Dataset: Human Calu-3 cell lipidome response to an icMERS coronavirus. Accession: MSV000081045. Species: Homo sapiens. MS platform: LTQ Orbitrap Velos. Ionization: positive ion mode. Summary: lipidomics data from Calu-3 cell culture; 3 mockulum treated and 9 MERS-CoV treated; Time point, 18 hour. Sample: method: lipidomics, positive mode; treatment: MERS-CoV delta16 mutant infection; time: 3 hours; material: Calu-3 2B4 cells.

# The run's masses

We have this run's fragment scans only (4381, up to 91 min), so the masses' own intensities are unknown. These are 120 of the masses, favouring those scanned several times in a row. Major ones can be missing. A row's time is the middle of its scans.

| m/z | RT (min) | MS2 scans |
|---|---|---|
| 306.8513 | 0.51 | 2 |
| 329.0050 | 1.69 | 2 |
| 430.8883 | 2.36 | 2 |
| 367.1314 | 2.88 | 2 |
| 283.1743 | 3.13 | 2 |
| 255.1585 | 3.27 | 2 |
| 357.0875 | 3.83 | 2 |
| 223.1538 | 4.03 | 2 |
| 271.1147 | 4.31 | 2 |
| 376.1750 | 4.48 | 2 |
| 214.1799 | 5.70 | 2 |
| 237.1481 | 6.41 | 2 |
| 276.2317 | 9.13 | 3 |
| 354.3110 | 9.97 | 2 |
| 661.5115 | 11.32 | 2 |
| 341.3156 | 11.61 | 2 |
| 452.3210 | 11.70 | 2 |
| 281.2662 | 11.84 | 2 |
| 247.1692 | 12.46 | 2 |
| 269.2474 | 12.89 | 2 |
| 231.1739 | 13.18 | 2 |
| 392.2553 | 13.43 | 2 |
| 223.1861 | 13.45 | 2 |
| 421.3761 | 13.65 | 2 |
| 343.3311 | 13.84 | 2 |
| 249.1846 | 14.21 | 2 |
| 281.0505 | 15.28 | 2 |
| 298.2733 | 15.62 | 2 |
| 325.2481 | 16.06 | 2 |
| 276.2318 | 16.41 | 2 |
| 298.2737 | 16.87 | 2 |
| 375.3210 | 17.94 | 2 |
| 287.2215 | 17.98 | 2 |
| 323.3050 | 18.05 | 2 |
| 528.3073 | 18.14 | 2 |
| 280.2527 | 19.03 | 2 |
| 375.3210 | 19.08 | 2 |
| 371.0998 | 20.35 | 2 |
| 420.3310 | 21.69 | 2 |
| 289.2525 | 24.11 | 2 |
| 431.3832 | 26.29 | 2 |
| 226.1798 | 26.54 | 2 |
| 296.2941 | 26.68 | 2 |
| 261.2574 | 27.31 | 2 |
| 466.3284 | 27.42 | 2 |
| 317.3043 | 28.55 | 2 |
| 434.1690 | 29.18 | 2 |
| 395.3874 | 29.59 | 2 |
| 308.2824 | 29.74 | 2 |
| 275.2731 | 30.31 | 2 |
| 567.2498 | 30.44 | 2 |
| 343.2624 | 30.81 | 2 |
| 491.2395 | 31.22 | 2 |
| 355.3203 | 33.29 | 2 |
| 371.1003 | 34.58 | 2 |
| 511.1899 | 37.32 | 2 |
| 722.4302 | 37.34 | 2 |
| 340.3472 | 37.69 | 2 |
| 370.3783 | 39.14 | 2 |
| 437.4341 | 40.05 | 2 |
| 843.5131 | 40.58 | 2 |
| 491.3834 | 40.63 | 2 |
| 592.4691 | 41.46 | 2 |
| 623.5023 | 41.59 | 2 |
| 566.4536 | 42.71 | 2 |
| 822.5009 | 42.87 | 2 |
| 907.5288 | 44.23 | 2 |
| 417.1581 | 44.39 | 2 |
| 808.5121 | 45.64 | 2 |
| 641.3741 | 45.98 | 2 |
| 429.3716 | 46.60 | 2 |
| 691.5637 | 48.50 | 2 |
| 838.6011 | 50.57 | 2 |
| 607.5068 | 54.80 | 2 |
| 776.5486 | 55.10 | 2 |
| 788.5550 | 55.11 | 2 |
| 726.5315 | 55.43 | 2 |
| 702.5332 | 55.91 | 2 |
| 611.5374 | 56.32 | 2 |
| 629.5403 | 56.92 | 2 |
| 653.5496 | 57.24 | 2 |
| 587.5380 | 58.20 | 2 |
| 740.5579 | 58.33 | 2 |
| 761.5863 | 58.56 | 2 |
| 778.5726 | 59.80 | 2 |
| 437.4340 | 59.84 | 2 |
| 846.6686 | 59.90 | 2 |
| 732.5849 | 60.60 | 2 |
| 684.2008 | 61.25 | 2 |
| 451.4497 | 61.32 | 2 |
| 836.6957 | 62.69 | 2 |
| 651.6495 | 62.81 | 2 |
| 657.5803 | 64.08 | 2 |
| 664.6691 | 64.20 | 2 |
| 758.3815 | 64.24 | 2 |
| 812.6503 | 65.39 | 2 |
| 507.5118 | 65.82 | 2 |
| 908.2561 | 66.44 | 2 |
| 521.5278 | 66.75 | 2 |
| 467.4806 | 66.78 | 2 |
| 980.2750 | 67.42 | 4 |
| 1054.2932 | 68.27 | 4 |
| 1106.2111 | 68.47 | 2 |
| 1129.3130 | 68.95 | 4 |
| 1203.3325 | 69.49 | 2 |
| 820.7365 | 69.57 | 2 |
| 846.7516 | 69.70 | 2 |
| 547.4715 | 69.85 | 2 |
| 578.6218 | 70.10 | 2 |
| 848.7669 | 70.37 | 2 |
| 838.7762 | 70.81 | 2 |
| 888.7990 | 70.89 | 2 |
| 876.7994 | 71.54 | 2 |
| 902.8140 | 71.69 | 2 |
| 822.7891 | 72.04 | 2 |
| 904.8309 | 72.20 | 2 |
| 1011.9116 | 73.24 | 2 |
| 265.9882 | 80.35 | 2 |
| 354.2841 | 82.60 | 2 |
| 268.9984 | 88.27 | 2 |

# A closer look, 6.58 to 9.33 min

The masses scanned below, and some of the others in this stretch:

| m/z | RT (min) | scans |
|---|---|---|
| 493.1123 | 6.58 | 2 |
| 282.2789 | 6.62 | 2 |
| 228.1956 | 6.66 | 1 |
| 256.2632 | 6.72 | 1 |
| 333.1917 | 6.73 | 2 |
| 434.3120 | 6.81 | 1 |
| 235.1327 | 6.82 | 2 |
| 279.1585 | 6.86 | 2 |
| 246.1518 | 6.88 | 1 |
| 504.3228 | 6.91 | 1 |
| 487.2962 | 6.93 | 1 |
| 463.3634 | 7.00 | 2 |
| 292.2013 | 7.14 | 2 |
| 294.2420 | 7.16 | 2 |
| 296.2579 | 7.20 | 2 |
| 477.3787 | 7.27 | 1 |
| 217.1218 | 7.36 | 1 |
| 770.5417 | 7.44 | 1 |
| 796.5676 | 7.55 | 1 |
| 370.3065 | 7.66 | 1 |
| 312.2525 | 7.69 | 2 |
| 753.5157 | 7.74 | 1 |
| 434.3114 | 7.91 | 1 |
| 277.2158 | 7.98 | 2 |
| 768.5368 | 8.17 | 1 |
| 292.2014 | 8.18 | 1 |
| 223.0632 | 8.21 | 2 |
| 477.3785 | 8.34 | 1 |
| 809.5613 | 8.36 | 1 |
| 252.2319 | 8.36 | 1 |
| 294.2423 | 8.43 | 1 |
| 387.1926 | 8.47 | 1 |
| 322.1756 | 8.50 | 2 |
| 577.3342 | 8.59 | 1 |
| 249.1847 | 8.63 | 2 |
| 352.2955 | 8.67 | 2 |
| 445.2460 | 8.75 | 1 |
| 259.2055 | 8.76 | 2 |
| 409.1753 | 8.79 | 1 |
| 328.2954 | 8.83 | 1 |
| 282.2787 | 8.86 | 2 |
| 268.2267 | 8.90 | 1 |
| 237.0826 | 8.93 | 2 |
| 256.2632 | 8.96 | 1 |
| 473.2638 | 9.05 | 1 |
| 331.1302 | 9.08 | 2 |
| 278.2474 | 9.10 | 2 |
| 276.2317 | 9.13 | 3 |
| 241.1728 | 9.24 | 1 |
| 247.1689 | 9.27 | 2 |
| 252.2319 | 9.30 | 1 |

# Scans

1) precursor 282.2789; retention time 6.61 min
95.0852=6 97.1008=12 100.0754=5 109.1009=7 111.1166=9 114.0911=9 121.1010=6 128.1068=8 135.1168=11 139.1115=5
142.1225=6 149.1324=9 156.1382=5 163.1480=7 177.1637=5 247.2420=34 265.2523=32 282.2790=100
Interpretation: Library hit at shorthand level: FA 18:1 amide | C18H35NO | [M+H]+.

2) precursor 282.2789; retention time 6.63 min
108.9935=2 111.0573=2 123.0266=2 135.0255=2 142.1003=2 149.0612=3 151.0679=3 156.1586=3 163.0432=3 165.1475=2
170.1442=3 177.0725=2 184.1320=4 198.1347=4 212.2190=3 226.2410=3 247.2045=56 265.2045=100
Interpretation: Best ion formula, uncertain: C18H36NO+. Much of the strong signal is not assigned to this ion.

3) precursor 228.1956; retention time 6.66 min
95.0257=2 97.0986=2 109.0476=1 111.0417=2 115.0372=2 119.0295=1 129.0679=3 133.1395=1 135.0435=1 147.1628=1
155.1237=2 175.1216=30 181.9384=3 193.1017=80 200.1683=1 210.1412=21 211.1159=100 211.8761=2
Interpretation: Best ion formula, uncertain: C13H26NO2+. A better scan would help confirm this. Much of the strong signal is not assigned to this ion.

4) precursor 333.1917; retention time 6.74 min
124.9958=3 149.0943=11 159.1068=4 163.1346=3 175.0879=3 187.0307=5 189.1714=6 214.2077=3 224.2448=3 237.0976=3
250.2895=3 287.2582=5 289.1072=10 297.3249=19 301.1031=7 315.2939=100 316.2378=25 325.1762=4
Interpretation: Ion formula C17H25N4O3+; adduct and structure open. A better scan would help confirm this.

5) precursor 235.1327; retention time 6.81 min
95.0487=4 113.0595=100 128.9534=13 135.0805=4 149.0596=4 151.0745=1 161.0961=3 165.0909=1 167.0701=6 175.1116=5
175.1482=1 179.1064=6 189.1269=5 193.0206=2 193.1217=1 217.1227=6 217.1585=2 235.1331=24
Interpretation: Ion formula C14H19O3+; adduct and structure open.

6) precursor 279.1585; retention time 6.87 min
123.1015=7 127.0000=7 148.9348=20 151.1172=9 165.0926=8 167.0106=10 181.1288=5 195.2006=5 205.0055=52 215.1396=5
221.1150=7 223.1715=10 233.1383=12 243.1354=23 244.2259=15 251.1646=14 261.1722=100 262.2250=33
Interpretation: Losses from the precursor: CO to 251.1646. Ion formula C16H23O4+; adduct and structure open. A better scan would help confirm this. Much of the strong signal is not assigned to this ion.

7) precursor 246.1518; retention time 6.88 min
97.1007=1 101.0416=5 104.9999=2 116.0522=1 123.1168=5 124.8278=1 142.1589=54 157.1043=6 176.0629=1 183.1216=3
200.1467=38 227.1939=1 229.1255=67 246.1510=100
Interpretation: Losses from the precursor: NH3 to 229.1255, CH2O2 to 200.1467. Tentatively 2-octyl-1,3-thiazolidine-4-carboxylic acid, CCCCCCCCC1NC(C(=O)O)CS1 (C12H23NO2S, [M+H]+). Class: Carboxylic acids and derivatives.
Ranked candidates for C12H23NO2S [M+H]+:
  0.69 2-octyl-1,3-thiazolidine-4-carboxylic acid, CCCCCCCCC1NC(C(=O)O)CS1
  0.31 something else

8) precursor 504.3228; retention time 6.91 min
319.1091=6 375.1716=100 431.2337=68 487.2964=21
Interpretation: Losses from the precursor: NH3 to 487.2964. Best ion formula, uncertain: C29H47NO4P+.
Ranked candidates for C29H43O4P [M+NH4]+:
  0.47 CC(C)(C)c1cc2c(c(C(C)(C)C)c1)OP(=O)(O)Oc1c(cc(C(C)(C)C)cc1C(C)(C)C)C2
  0.53 something else

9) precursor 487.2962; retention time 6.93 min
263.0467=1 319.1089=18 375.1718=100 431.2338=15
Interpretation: Losses from the precursor: C4H8 to 431.2338. Tentatively CC(C)(C)c1cc2c(c(C(C)(C)C)c1)OP(=O)(O)Oc1c(cc(C(C)(C)C)cc1C(C)(C)C)C2 (C29H43O4P, [M+H]+).
Ranked candidates for C29H43O4P [M+H]+:
  0.54 CC(C)(C)c1cc2c(c(C(C)(C)C)c1)OP(=O)(O)Oc1c(cc(C(C)(C)C)cc1C(C)(C)C)C2
  0.04 CC(C)(C)c1ccc2c(C(C)(C)C)c1Cc1c(C(C)(C)C)ccc(c1C(C)(C)C)OP(=O)(O)O2
  0.04 COP1(=O)Oc2c(cc(C(C)(C)C)cc2C(C)(C)C)-c2cc(C(C)(C)C)cc(C(C)(C)C)c2O1
  0.04 CC(C)(C)c1cc2c(c(C(C)(C)C)c1)Cc1c(cc(C(C)(C)C)cc1C(C)(C)C)OP(=O)(O)O2
  0.34 something else

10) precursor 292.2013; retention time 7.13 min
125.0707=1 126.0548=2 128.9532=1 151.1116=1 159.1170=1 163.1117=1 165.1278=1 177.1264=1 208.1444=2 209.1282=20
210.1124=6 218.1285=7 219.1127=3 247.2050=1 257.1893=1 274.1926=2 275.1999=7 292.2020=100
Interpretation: C16H26N3O2+; most likely C16H25N3O2 as [M+H]+. No structure assigned.

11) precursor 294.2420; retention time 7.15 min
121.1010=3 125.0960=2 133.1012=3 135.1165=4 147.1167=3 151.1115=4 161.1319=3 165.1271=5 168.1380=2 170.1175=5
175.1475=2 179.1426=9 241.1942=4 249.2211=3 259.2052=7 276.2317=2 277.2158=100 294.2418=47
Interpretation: Ion formula C18H32NO2+; adduct and structure open.

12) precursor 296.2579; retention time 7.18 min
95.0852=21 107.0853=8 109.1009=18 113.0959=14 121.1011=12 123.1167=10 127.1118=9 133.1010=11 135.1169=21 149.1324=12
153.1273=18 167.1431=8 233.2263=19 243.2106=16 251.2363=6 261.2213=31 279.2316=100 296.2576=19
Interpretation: Ion formula C18H34NO2+; adduct and structure open.

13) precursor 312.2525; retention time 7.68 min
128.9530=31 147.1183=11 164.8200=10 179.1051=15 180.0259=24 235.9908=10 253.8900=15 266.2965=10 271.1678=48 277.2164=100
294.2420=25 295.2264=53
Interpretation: Ion formula C18H34NO3+; adduct and structure open. Another ion of the same compound would help confirm this.

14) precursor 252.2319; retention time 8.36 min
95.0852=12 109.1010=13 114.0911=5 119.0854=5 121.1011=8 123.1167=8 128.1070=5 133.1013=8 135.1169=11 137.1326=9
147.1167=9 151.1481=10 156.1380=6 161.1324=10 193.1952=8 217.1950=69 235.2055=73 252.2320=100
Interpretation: Ion formula C16H30NO+; adduct and structure open. Class: Fatty Acyls.

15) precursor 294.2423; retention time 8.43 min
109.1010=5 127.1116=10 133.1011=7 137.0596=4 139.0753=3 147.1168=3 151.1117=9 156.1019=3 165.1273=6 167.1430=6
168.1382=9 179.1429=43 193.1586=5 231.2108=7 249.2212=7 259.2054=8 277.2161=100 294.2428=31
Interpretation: Ion formula C18H32NO2+; adduct and structure open.

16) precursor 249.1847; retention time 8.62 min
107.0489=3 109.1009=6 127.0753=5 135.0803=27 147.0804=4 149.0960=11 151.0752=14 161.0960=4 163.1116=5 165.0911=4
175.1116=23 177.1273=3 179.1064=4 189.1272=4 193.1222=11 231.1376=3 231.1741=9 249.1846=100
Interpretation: Ion formula C16H25O2+; adduct and structure open.

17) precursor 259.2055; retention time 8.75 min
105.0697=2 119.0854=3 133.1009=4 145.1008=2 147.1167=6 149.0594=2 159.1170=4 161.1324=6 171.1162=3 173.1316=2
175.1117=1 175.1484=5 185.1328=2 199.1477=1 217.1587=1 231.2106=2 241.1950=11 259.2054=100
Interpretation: Ion formula C18H27O+; adduct and structure open.

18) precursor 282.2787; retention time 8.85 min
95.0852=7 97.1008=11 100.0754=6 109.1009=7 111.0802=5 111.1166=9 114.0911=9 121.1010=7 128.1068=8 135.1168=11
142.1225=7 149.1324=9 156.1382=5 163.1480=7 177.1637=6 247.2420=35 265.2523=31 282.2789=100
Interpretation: Losses from the precursor: NH3 to 265.2523, H2O + NH3 to 247.2420. A weak lead: FA 18:1 amide, C18H35NO, [M+H]+.

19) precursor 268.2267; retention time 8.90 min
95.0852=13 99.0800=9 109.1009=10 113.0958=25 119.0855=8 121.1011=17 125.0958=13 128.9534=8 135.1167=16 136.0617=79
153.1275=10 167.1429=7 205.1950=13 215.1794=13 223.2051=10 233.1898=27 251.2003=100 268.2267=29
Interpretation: Ion formula C16H30NO2+; adduct and structure open.

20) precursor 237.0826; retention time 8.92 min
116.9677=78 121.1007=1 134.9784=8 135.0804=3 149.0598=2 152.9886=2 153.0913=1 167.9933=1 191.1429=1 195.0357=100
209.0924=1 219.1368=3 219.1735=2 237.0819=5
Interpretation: Likely inorganic or metal-containing ion.

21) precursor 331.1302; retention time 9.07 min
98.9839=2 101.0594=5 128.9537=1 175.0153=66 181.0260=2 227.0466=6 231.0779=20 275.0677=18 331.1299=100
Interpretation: Losses from the precursor: C4H8 to 275.0677. Best ion formula, uncertain: C15H24O6P+.
Ranked candidates for C15H23O6P [M+H]+:
  0.15 CCCCOP(=O)(OCC1(CO)COC1)Oc1ccccc1 (in silico)
  0.85 something else

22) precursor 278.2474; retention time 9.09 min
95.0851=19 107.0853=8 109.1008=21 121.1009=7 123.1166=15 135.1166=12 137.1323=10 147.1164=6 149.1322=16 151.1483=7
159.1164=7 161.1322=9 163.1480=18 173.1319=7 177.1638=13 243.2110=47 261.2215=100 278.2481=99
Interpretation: Ion formula C18H32NO+; adduct and structure open.

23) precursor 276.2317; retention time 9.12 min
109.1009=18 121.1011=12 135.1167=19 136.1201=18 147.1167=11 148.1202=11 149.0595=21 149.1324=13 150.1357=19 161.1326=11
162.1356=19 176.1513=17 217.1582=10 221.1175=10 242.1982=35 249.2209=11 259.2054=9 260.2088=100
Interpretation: Losses from the precursor: HCN to 249.2209. Ion formula C18H30NO+; adduct and structure open. A better scan would help confirm this. Much of the strong signal is not assigned to this ion.

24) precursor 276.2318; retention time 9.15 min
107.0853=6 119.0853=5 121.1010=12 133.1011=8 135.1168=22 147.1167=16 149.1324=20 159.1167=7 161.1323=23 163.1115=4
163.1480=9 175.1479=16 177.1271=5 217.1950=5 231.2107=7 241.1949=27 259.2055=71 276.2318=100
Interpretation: Ion formula C18H30NO+; adduct and structure open.

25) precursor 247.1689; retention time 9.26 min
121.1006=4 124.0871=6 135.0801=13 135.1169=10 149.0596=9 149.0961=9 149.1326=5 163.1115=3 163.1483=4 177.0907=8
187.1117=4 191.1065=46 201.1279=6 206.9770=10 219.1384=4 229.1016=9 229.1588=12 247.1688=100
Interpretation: Ion formula C16H23O2+; adduct and structure open.

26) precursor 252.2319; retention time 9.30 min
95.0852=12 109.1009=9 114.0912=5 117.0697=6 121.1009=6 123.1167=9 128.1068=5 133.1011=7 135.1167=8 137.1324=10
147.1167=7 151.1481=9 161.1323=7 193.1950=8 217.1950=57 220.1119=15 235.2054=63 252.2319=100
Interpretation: Ion formula C16H30NO+; adduct and structure open.

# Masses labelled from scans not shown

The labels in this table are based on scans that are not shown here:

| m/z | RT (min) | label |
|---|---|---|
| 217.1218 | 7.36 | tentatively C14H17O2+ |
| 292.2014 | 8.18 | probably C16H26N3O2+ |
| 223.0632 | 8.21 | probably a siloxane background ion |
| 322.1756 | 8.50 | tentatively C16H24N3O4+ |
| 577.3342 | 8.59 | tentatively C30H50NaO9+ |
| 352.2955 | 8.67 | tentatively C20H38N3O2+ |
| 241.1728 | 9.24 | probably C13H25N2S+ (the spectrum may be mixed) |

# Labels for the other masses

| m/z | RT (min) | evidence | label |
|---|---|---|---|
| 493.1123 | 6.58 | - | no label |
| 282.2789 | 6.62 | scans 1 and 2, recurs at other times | putatively FA 18:1 amide, C18H35NO [M+H]+, usually a lab contaminant (perhaps background, or a peak's tail) |
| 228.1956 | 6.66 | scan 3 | tentatively C13H26NO2+ (the spectrum may be mixed) |
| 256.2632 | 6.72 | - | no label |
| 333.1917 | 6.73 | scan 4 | probably C17H25N4O3+ |
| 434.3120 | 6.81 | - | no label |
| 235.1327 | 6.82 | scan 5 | C14H19O3+ |
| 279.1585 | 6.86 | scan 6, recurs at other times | probably C16H23O4+ (the spectrum may be mixed) (perhaps background, or a peak's tail) |
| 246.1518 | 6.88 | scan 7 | tentatively 2-octyl-1,3-thiazolidine-4-carboxylic acid, C12H23NO2S [M+H]+ |
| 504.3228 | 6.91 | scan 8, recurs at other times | tentatively C29H47NO4P+ (perhaps background, or a peak's tail) |
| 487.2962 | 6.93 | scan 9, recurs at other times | tentatively CC(C)(C)c1cc2c(c(C(C)(C)C)c1)OP(=O)(O)Oc1c(cc(C(C)(C)C)cc1C(C)(C)C)C2, C29H43O4P [M+H]+, usually a lab contaminant (perhaps background, or a peak's tail) |
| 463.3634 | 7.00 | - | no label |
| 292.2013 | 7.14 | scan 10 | probably C16H25N3O2 [M+H]+ |
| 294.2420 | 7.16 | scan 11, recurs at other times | C18H32NO2+ (perhaps background, or a peak's tail) |
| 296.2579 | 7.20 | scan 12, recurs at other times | C18H34NO2+ (perhaps background, or a peak's tail) |
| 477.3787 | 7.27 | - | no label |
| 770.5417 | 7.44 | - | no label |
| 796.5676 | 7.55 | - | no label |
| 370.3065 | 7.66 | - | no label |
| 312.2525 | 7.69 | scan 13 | probably C18H34NO3+ |
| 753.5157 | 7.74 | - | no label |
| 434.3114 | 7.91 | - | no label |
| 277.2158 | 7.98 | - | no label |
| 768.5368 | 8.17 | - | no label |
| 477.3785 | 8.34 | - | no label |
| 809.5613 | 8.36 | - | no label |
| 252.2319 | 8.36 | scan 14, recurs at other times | C16H30NO+ (perhaps background, or a peak's tail) |
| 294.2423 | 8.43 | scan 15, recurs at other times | C18H32NO2+ (perhaps background, or a peak's tail) |
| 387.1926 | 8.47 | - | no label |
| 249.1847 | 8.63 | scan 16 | C16H25O2+ |
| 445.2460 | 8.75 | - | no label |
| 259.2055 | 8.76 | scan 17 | C18H27O+ |
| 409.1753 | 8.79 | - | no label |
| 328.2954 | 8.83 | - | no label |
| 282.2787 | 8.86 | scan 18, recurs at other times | tentatively FA 18:1 amide, C18H35NO [M+H]+, usually a lab contaminant (perhaps background, or a peak's tail) |
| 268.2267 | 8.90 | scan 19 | C16H30NO2+ |
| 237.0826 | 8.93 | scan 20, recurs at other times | probably an inorganic or metal-containing ion (perhaps background, or a peak's tail) |
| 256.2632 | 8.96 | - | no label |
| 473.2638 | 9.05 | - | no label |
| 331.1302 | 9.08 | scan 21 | tentatively C15H24O6P+ |
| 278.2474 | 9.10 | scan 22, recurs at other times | C18H32NO+ (perhaps background, or a peak's tail) |
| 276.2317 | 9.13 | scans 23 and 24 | probably C18H30NO+ (the spectrum may be mixed) |
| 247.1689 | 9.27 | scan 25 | C16H23O2+ |
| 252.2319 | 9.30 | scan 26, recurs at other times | C16H30NO+ (perhaps background, or a peak's tail) |